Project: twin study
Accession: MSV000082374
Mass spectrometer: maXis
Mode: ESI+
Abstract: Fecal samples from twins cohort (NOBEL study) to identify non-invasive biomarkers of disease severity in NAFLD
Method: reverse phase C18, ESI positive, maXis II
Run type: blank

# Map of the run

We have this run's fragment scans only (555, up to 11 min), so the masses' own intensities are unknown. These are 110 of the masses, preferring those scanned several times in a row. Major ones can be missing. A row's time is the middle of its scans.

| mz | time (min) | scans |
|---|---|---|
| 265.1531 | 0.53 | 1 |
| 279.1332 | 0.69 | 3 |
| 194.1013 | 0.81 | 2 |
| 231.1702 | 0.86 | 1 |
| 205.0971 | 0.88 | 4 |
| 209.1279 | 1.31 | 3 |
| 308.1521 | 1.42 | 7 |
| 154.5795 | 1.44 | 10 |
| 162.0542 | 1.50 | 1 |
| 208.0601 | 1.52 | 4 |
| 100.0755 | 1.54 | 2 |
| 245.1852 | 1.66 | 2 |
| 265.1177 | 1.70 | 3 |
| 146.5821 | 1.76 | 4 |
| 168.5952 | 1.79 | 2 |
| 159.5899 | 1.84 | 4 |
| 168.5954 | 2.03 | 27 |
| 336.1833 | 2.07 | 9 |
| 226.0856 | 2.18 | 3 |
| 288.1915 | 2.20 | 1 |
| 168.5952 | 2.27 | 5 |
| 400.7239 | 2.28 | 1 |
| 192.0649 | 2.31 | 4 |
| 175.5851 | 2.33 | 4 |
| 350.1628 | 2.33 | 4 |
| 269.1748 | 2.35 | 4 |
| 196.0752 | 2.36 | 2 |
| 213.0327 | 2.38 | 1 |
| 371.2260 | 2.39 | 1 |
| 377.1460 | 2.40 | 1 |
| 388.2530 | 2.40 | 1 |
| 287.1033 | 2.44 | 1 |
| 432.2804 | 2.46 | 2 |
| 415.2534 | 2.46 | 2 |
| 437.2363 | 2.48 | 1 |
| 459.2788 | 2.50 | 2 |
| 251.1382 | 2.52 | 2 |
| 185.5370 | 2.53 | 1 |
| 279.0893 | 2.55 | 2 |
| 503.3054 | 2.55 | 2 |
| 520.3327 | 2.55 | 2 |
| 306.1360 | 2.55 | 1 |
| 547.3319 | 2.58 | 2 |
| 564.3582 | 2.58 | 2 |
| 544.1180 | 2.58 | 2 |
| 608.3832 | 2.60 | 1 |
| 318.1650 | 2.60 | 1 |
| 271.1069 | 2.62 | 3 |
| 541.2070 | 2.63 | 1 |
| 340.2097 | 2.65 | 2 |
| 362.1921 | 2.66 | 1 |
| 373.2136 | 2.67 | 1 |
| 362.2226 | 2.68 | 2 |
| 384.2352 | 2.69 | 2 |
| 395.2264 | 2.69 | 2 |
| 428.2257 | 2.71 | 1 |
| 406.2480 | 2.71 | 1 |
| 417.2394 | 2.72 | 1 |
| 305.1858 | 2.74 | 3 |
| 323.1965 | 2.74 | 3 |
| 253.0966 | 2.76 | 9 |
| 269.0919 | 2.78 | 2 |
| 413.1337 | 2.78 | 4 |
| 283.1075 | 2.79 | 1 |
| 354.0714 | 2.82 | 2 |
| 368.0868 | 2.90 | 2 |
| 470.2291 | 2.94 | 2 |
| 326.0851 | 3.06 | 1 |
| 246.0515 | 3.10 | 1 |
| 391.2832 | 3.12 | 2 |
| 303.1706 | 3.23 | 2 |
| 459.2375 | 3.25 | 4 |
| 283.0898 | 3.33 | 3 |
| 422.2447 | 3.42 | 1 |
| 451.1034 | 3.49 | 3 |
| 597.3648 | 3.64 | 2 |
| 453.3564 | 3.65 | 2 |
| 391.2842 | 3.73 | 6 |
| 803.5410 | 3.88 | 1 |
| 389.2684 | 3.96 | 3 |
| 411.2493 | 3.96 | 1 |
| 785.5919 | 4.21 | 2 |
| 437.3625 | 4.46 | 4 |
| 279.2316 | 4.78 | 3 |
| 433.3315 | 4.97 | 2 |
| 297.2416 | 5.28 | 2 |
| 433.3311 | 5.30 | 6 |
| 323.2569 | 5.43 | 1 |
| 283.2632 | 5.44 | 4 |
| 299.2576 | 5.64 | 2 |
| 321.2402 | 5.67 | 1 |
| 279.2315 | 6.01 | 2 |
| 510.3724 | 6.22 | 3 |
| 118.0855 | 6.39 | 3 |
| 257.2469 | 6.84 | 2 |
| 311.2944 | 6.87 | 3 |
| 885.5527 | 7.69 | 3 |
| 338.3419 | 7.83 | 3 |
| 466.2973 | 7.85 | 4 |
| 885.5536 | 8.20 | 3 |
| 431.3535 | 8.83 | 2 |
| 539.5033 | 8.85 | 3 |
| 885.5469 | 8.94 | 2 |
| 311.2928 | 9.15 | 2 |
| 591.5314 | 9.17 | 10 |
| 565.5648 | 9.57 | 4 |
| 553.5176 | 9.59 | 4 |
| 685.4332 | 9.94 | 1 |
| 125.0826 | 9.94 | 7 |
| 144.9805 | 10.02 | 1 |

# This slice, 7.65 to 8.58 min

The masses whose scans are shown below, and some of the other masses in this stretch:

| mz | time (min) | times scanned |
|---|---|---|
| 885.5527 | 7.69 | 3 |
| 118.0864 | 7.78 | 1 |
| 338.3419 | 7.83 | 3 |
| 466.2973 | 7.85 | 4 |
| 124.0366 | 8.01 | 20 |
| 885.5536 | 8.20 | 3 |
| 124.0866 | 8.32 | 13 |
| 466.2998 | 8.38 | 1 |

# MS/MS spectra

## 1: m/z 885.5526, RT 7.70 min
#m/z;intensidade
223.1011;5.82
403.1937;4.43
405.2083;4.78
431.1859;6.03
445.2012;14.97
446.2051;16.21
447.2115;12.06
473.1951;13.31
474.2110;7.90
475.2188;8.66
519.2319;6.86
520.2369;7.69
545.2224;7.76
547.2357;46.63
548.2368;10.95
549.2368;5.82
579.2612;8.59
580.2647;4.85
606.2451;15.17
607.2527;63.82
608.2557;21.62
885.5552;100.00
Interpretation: Ion formula probably C55H73N4O6+. Likely class: Tetrapyrroles and derivatives.
Peaks: 403.1937 = C20H27N4O5+; 446.2051 = C26H28N3O4+; 447.2115 = C35H27+; 474.2110 = C28H30N2O5+•; 475.2188 = C28H31N2O5+; 519.2319 = C29H33N3O6+•; 547.2357 = C35H33NO5+•; 549.2368 = C34H33N2O5+; 579.2612 = C34H35N4O5+; 580.2647 = C36H38NO6+; 606.2451 = C35H34N4O6+•; 607.2527 = C35H35N4O6+; 885.5552 = C55H73N4O6+ precursor
Chance of each structure for C55H72N4O6 [M+H]+: Pheophytin-b, C=Cc1c(C)c2cc3nc(c4c5[nH]c(cc6nc(cc1[nH]2)C(C=O)=C6CC)c(C)c5C(=O)C4C(=O)OC)C(CCC(=O)OCC=C(C)CCCC(C)CCCC(C)CCCC(C)C)C3C, p=21%; C=CC1=C(C)c2cc3[nH]c(c4c5nc(cc6[nH]c(cc1n2)c(C=O)c6CC)C(C)=C5C(=O)C4C(=O)OC)C(CCC(=O)OCC=C(C)CCCC(C)CCCC(C)CCCC(C)C)C3C, p=12%; CCC1=C(C)c2cc3[nH]c(cc4nc(c5c6[nH]c(cc1n2)c(C)c6C(O)=C5C(=O)OC)C(CCC(=O)OCC=C(C)CCCC(C)CCCC(C)CCCC(C)C)=C4C)c(C)c3C(C)=O, p=4%; C=Cc1c(C=O)c2cc3nc(c4c5[nH]c(cc6nc(cc1[nH]2)C(C)=C6CC)c(C)c5C(=O)C4C(=O)OC)C(CCC(=O)OCC=C(C)CCCC(C)CCCC(C)CCCC(C)C)C3C, p=4%; CCC1=C(C)c2cc3[nH]c(cc4nc(c5c6[nH]c(cc1n2)c(C)c6C(=O)C=5C(=O)OC)C(CCC(=O)OCC=C(C)CCCC(C)CCCC(C)CCCC(C)C)=C4C)c(C)c3=C(C)O, p=3%; none of these, p=56%

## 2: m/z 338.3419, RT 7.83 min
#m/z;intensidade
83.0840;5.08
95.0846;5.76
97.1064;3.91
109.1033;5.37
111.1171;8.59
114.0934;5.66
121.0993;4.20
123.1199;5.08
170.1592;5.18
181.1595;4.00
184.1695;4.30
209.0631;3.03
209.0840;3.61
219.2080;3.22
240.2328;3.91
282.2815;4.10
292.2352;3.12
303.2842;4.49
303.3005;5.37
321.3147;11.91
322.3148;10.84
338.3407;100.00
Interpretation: C22H44NO+; most likely C22H43NO as [M+H]+. No structure assigned.

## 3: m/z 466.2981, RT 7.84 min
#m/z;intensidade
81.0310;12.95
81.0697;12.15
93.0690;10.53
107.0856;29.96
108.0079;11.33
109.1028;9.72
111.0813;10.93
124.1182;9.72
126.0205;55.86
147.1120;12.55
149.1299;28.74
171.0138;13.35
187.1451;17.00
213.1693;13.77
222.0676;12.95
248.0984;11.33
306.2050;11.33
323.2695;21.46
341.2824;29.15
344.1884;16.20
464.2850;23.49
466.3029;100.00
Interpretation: Fragments with one fitting formula: 147.1120 C6H15N2O2+, 107.0856 C8H11+, 93.0690 C7H9+, 81.0697 C6H9+. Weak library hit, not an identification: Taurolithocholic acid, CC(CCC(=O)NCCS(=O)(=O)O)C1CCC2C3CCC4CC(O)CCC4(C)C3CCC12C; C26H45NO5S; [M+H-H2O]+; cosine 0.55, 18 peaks.

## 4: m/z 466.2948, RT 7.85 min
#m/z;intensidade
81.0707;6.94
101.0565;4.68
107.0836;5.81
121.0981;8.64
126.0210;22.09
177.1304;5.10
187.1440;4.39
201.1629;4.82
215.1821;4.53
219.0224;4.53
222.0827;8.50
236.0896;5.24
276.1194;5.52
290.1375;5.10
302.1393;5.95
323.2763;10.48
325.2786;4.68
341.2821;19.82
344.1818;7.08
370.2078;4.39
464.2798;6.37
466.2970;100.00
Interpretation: Ion formula C26H44NO4S+; adduct and structure open. This scan alone may not settle the call.

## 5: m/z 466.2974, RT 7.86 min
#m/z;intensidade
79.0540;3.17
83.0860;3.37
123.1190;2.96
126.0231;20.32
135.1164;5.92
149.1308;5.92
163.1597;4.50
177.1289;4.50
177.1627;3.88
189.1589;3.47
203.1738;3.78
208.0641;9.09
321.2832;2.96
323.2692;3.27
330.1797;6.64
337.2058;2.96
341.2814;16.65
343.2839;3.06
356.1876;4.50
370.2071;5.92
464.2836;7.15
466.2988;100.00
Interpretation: Ion formula C26H44NO4S+; adduct and structure open.

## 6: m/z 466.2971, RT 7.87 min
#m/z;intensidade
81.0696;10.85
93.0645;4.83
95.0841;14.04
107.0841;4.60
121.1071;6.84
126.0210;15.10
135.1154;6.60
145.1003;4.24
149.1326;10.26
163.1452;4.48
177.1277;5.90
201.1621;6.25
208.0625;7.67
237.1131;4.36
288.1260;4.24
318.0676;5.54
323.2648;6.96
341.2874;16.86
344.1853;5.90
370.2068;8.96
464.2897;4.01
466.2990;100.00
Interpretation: Taurolithocholic acid, CC(CCC(=O)NCCS(=O)(=O)O)C1CCC2C3CCC4CC(O)CCC4(C)C3CCC12C or a close isomer (C26H45NO5S, [M+H-H2O]+). Likely class: Steroids and steroid derivatives.
Peaks: 81.0696 = C6H9+; 107.0841 = C8H11+; 126.0210 = C2H8NO3S+; 135.1154 = C10H15+; 145.1003 = C11H13+; 149.1326 = C11H17+; 177.1277 = C12H17O+; 201.1621 = C15H21+; 208.0625 = C7H14NO4S+; 237.1131 = C16H15NO+•; 288.1260 = C13H22NO4S+ (C13H22 lost); 341.2874 = C21H41OS+ (C5H3NO3 lost); 466.2990 = C26H44NO4S+ precursor
Chance of each structure for C26H45NO5S [M+H-H2O]+: Taurolithocholic acid, CC(CCC(=O)NCCS(=O)(=O)O)C1CCC2C3CCC4CC(O)CCC4(C)C3CCC12C, p=48%; CC(CCC(=O)NCCS(=O)(=O)O)C1CCC2C3C(O)CC4CCCCC4(C)C3CCC12C, p=6%; CC(CCC(=O)NCCS(=O)(=O)O)C1CCC2C3CCC4CC(O)CCC4(C)C3CC(C)C12, p=4%; none of these, p=42%

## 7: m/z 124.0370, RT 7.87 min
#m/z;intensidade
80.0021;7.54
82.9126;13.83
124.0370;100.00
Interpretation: Ion formula probably C4H7NNaO2+. This scan alone may not settle the call.

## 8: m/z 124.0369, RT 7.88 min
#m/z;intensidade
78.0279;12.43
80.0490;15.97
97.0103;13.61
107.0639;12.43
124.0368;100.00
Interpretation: Ion formula probably C4H7NNaO2+. This scan alone may not settle the call.

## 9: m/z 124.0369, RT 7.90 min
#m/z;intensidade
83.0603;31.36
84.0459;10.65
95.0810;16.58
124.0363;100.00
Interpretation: Ion formula probably C4H7NNaO2+. This scan alone may not settle the call.

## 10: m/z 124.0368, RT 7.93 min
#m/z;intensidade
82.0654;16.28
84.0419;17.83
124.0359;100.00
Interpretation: Ion formula probably C4H7NNaO2+. This scan alone may not settle the call.

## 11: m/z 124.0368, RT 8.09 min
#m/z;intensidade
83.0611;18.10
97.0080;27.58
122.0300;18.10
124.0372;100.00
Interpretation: Ion formula probably C4H7NNaO2+. This scan alone may not settle the call.

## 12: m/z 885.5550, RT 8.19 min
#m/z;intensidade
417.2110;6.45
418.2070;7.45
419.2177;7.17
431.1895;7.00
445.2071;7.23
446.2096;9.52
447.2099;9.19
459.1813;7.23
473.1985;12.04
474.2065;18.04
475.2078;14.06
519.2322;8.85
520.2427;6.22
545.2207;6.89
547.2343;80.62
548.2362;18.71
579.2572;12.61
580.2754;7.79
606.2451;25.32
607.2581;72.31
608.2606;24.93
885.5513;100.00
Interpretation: C55H73N4O6+; most likely C55H72N4O6 as [M+H]+. No structure assigned. Likely class: Tetrapyrroles and derivatives. This scan alone may not settle the call.
Peaks: 417.2110 = C21H29N4O5+; 431.1895 = C21H27N4O6+; 445.2071 = C22H29N4O6+; 446.2096 = C31H28NO2+; 447.2099 = C35H27+; 474.2065 = C32H28NO3+; 475.2078 = C29H31O6+; 519.2322 = C29H33N3O6+•; 520.2427 = C29H34N3O6+; 547.2343 = C33H31N4O4+; 579.2572 = C34H35N4O5+; 580.2754 = C35H38N3O5+; 606.2451 = C35H34N4O6+•; 885.5513 = C55H73N4O6+ precursor

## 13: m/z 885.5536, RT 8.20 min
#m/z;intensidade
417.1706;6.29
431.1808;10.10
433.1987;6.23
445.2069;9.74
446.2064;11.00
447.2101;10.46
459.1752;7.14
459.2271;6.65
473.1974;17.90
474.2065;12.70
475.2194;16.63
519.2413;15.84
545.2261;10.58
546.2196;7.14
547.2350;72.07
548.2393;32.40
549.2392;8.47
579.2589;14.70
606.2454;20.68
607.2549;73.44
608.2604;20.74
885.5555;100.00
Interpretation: Ion formula probably C55H73N4O6+. Likely class: Tetrapyrroles and derivatives.
Peaks: 431.1808 = C25H25N3O4+•; 445.2069 = C22H29N4O6+; 446.2064 = C26H28N3O4+; 447.2101 = C35H27+; 459.1752 = C35H23O+; 459.2271 = C28H31N2O4+; 474.2065 = C32H28NO3+; 475.2194 = C28H31N2O5+; 519.2413 = C34H33NO4+•; 545.2261 = C34H31N3O4+•; 547.2350 = C33H31N4O4+; 579.2589 = C34H35N4O5+; 606.2454 = C35H34N4O6+•; 607.2549 = C35H35N4O6+; 885.5555 = C55H73N4O6+ precursor
Chance of each structure for C55H72N4O6 [M+H]+: Pheophytin-b, C=Cc1c(C)c2cc3nc(c4c5[nH]c(cc6nc(cc1[nH]2)C(C=O)=C6CC)c(C)c5C(=O)C4C(=O)OC)C(CCC(=O)OCC=C(C)CCCC(C)CCCC(C)CCCC(C)C)C3C, p=22%; C=CC1=C(C)c2cc3[nH]c(c4c5nc(cc6[nH]c(cc1n2)c(C=O)c6CC)C(C)=C5C(=O)C4C(=O)OC)C(CCC(=O)OCC=C(C)CCCC(C)CCCC(C)CCCC(C)C)C3C, p=10%; C=Cc1c(C=O)c2cc3nc(c4c5[nH]c(cc6nc(cc1[nH]2)C(C)=C6CC)c(C)c5C(=O)C4C(=O)OC)C(CCC(=O)OCC=C(C)CCCC(C)CCCC(C)CCCC(C)C)C3C, p=3%; none of these, p=65%

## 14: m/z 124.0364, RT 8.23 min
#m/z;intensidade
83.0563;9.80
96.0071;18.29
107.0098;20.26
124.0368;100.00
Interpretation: Ion formula probably C4H7NNaO2+.

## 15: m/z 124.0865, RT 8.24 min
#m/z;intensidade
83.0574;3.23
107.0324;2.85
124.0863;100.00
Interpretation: Ion formula C6H10N3+; adduct and structure open. This scan alone may not settle the call.

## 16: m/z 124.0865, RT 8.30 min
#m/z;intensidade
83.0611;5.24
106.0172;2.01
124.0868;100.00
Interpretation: Ion formula probably C6H10N3+. This scan alone may not settle the call.

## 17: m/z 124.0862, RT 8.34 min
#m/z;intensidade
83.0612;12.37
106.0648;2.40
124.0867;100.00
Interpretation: Ion formula C6H10N3+; adduct and structure open. This scan alone may not settle the call.

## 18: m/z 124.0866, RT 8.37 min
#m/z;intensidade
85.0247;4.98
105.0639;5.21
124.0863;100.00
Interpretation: Ion formula probably C6H10N3+. This scan alone may not settle the call.

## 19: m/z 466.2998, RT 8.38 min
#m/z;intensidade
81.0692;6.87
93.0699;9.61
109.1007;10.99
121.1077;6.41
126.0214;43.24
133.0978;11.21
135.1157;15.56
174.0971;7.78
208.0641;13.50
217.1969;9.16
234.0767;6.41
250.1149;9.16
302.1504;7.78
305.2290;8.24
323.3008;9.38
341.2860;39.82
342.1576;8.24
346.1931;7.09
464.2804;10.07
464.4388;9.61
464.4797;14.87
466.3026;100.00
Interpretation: Fragments with one fitting formula: 135.1157 C10H15+, 109.1007 C8H13+, 93.0699 C7H9+, 81.0692 C6H9+. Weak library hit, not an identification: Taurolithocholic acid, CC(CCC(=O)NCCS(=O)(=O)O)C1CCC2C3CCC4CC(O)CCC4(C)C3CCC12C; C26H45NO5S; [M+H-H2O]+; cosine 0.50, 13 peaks.

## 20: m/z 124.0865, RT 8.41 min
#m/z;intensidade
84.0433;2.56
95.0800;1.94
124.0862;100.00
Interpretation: Ion formula C6H10N3+; adduct and structure open. This scan alone may not settle the call.

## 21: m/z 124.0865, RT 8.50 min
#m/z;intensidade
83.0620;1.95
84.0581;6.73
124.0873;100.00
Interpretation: Ion formula probably C6H10N3+.

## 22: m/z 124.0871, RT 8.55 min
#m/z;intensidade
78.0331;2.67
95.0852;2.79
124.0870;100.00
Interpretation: Ion formula C6H10N3+; adduct and structure open. This scan alone may not settle the call.

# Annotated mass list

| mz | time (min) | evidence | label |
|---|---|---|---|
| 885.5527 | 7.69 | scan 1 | tentatively C55H73N4O6+ |
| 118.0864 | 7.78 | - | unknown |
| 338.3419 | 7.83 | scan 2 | probably C22H43NO [M+H]+ |
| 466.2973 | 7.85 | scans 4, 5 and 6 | Taurolithocholic acid or an isomer, C26H45NO5S [M+H-H2O]+ |
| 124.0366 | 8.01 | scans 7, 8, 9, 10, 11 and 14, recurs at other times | tentatively C4H7NNaO2+ (perhaps background, or a peak's tail) |
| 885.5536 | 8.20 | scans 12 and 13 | probably C55H72N4O6 [M+H]+ |
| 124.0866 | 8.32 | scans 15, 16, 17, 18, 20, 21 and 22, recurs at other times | probably C6H10N3+ (perhaps background, or a peak's tail) |
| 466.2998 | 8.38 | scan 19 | unknown |